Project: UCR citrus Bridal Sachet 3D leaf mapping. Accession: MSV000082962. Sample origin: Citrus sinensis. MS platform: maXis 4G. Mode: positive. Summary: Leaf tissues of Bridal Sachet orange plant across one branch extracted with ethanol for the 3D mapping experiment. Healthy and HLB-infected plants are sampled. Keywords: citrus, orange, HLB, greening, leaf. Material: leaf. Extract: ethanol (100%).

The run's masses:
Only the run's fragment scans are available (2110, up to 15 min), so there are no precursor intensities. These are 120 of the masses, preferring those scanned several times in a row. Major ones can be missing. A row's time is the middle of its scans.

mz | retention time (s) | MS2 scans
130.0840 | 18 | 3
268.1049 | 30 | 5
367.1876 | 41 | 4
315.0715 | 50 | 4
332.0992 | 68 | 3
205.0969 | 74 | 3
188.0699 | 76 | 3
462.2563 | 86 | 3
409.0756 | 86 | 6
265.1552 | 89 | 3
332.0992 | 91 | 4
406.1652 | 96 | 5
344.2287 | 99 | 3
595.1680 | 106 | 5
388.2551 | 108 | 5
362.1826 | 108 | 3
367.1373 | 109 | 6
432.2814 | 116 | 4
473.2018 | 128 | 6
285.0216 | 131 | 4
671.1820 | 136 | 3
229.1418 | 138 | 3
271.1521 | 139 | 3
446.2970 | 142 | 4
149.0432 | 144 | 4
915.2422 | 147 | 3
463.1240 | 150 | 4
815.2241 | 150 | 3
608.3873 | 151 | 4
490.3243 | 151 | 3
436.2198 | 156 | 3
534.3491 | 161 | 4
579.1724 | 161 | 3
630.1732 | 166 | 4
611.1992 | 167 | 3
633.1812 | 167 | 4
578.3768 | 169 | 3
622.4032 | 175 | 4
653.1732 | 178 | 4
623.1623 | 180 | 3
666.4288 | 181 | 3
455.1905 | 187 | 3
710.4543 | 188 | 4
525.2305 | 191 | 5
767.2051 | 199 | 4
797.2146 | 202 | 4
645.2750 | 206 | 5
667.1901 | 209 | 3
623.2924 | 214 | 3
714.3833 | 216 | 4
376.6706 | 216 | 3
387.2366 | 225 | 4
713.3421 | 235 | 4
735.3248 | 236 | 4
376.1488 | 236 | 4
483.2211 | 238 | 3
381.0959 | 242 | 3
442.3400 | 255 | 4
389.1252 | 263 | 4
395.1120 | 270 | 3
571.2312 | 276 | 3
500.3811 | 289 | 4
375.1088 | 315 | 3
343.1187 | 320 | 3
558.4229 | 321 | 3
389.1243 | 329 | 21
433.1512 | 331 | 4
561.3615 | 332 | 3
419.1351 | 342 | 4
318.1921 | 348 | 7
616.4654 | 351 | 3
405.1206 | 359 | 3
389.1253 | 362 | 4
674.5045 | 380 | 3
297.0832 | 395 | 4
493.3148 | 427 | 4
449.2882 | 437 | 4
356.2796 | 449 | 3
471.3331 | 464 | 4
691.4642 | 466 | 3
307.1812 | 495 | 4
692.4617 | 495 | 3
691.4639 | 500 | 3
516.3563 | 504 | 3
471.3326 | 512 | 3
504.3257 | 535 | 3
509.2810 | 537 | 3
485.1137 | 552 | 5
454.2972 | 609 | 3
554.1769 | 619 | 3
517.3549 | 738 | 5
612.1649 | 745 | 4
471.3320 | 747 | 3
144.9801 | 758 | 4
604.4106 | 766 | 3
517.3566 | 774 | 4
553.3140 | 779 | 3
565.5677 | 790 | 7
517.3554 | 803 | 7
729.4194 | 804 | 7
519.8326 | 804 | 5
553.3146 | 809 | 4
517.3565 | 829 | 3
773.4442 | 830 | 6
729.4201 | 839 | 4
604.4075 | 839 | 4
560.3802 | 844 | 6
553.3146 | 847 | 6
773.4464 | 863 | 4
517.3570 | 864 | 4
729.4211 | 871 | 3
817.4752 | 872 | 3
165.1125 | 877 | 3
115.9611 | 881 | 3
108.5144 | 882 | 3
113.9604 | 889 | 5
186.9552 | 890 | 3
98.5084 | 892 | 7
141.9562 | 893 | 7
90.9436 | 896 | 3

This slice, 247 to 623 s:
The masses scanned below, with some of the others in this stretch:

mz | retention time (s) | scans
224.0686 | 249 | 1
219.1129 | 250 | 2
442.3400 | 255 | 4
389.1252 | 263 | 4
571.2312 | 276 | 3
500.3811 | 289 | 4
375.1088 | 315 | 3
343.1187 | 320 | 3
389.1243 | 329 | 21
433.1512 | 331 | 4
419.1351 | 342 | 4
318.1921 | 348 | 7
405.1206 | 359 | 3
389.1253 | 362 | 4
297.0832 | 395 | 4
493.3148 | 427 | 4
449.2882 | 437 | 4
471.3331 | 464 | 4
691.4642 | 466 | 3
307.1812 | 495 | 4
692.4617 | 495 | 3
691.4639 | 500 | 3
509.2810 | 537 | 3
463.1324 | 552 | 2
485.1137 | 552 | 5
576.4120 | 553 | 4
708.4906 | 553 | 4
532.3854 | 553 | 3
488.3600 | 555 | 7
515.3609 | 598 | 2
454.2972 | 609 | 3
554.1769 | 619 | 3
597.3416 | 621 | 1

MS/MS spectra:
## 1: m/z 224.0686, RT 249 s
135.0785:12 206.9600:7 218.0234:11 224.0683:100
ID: Tentative composition C12H11NNaO2+. Another ion of the same compound would help confirm this.

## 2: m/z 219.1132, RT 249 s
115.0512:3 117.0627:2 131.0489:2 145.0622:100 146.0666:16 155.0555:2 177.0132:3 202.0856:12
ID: The ion is C12H15N2O2+. A better scan would help confirm this. Some main peaks are unassigned, so the spectrum may be mixed.

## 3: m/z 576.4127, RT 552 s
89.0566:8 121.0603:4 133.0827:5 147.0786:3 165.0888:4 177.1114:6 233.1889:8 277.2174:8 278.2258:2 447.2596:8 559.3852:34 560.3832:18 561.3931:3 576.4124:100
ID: [M+NH4]+ of C30H54O9, probably Anapoe-X-114, CC(C)(C)CC(C)(C)c1ccc(OCCOCCOCCOCCOCCOCCOCCOCCO)cc1. Class: Benzene and substituted derivatives.
Assigned peaks: 576.4124: C30H58NO9+ precursor; 559.3852: C30H55O9+ (NH3 lost); 447.2596: C22H39O9+; 277.2174: C18H29O2+; 233.1889: C16H25O+; 177.1114: C8H17O4+; 165.0888: C10H13O2+; 147.0786: C10H11O+
Structure candidates for C30H54O9 [M+NH4]+, most likely first: Anapoe-X-114, CC(C)(C)CC(C)(C)c1ccc(OCCOCCOCCOCCOCCOCCOCCOCCO)cc1 0.74; CCCCCCCCc1ccc(OCCOCCOCCOCCOCCOCCOCCOCCO)cc1 0.04; other 0.22

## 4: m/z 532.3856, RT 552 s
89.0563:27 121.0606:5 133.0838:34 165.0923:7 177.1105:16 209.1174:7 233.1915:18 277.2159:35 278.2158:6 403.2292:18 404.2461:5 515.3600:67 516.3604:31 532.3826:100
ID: Tentatively CC(C)(C)CC(C)(C)c1ccc(OCCOCCOCCOCCOCCOCCOCCO)cc1 (C28H50O8, [M+NH4]+). Class: Benzene and substituted derivatives. A better scan would help confirm this.
Assigned peaks: 532.3826: C28H54NO8+ precursor; 515.3600: C28H51O8+ (NH3 lost); 403.2292: C20H35O8+; 277.2159: C18H29O2+; 209.1174: C12H17O3+
Structure candidates for C28H50O8 [M+NH4]+, most likely first: CC(C)(C)CC(C)(C)c1ccc(OCCOCCOCCOCCOCCOCCOCCO)cc1 0.61; CCCCCCCCc1ccc(OCCOCCOCCOCCOCCOCCOCCO)cc1 0.03; other 0.36

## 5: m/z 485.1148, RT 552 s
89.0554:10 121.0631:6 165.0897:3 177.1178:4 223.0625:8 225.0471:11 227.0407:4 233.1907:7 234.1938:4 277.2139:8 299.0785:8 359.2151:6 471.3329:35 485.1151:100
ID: Tentative composition C23H21F3N2NaO3S+. Another ion of the same compound would help confirm this.

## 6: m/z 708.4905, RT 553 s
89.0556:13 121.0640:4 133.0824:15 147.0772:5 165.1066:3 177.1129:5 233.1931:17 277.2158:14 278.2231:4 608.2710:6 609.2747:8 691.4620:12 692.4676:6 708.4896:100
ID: The ion is C36H70NO12+. A better scan would help confirm this.

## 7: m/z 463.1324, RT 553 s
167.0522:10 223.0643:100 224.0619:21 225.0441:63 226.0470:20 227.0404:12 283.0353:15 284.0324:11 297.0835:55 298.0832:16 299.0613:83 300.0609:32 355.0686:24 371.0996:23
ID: Likely siloxane background ion.

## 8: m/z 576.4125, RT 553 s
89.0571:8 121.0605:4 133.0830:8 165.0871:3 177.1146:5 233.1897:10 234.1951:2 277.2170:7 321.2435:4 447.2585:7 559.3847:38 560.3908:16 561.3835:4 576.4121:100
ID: [M+NH4]+ of C30H54O9, probably Anapoe-X-114, CC(C)(C)CC(C)(C)c1ccc(OCCOCCOCCOCCOCCOCCOCCOCCO)cc1. Class: Benzene and substituted derivatives.
Assigned peaks: 576.4121: C30H58NO9+ precursor; 559.3847: C30H55O9+ (NH3 lost); 447.2585: C22H39O9+; 277.2170: C18H29O2+; 233.1897: C16H25O+
Structure candidates for C30H54O9 [M+NH4]+, most likely first: Anapoe-X-114, CC(C)(C)CC(C)(C)c1ccc(OCCOCCOCCOCCOCCOCCOCCOCCO)cc1 0.73; CCCCCCCCc1ccc(OCCOCCOCCOCCOCCOCCOCCOCCO)cc1 0.04; other 0.23

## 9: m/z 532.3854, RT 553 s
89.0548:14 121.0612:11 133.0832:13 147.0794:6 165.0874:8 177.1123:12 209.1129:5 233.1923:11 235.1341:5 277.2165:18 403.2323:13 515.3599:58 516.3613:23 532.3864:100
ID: [M+NH4]+ of C28H50O8, probably CC(C)(C)CC(C)(C)c1ccc(OCCOCCOCCOCCOCCOCCOCCO)cc1. Class: Benzene and substituted derivatives.
Assigned peaks: 532.3864: C28H54NO8+ precursor; 515.3599: C28H51O8+ (NH3 lost); 403.2323: C20H35O8+; 277.2165: C18H29O2+; 147.0794: C10H11O+
Structure candidates for C28H50O8 [M+NH4]+, most likely first: CC(C)(C)CC(C)(C)c1ccc(OCCOCCOCCOCCOCCOCCOCCO)cc1 0.74; CCCCCC(C)(C)c1ccc(OCCOCCOCCOCCOCCOCCOCCO)cc1 0.04; other 0.22

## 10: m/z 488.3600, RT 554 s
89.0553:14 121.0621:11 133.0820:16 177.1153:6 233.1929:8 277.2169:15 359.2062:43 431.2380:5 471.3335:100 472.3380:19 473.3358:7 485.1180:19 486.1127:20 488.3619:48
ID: [M+NH4]+ of C26H46O7, probably CC(C)(C)CC(C)(C)c1ccc(OCCOCCOCCOCCOCCOCCO)cc1. A better scan would help confirm this.
Assigned peaks: 488.3619: C26H50NO7+ precursor; 471.3335: C26H47O7+ (NH3 lost); 359.2062: C18H31O7+
Structure candidates for C26H46O7 [M+NH4]+, most likely first: CC(C)(C)CC(C)(C)c1ccc(OCCOCCOCCOCCOCCOCCO)cc1 0.72; other 0.28

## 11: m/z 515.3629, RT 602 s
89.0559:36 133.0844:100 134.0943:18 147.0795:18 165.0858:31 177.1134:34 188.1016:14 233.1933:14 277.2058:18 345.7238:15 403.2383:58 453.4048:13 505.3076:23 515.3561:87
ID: Tentative composition C28H51O8+. A better scan would help confirm this. Some main peaks are unassigned, so the spectrum may be mixed.

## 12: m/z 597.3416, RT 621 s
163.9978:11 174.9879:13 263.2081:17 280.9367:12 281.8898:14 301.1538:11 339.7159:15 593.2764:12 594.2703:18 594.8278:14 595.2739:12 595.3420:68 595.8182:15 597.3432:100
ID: The ion is C30H54KO9+. Another ion of the same compound would help confirm this. Some main peaks are unassigned, so the spectrum may be mixed.

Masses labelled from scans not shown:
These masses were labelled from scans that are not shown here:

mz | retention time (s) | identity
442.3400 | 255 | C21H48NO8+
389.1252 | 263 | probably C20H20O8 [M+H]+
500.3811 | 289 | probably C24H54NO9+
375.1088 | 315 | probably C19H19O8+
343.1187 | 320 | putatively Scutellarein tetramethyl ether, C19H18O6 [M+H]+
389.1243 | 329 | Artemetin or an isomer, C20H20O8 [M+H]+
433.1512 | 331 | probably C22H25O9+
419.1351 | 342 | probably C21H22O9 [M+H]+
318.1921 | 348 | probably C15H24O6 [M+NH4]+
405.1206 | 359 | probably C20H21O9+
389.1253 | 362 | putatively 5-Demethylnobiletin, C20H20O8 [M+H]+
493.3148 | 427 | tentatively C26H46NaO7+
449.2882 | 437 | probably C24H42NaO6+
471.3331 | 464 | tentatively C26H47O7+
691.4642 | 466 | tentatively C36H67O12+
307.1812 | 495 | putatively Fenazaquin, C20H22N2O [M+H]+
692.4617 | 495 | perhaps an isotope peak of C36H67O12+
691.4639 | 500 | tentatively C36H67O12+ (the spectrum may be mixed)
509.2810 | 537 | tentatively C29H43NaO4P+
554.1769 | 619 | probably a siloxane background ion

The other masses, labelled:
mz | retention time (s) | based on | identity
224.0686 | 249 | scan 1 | tentatively C12H11NNaO2+
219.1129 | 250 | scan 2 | probably C12H15N2O2+ (the spectrum may be mixed)
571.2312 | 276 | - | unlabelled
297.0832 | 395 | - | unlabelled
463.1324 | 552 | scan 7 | probably a siloxane background ion
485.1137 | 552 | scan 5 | tentatively C23H21F3N2NaO3S+
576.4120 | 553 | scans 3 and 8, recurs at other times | likely Anapoe-X-114, C30H54O9 [M+NH4]+, usually a lab contaminant (perhaps background, or a peak's tail)
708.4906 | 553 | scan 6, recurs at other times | probably C36H70NO12+ (perhaps background, or a peak's tail)
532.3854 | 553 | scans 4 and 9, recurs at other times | likely CC(C)(C)CC(C)(C)c1ccc(OCCOCCOCCOCCOCCOCCOCCO)cc1, C28H50O8 [M+NH4]+, usually a lab contaminant (perhaps background, or a peak's tail)
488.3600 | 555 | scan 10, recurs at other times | likely CC(C)(C)CC(C)(C)c1ccc(OCCOCCOCCOCCOCCOCCO)cc1, C26H46O7 [M+NH4]+, usually a lab contaminant (perhaps background, or a peak's tail)
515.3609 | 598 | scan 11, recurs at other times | tentatively C28H51O8+ (the spectrum may be mixed) (perhaps background, or a peak's tail)
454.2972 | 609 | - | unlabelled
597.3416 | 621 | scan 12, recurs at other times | probably C30H54KO9+ (the spectrum may be mixed) (perhaps background, or a peak's tail)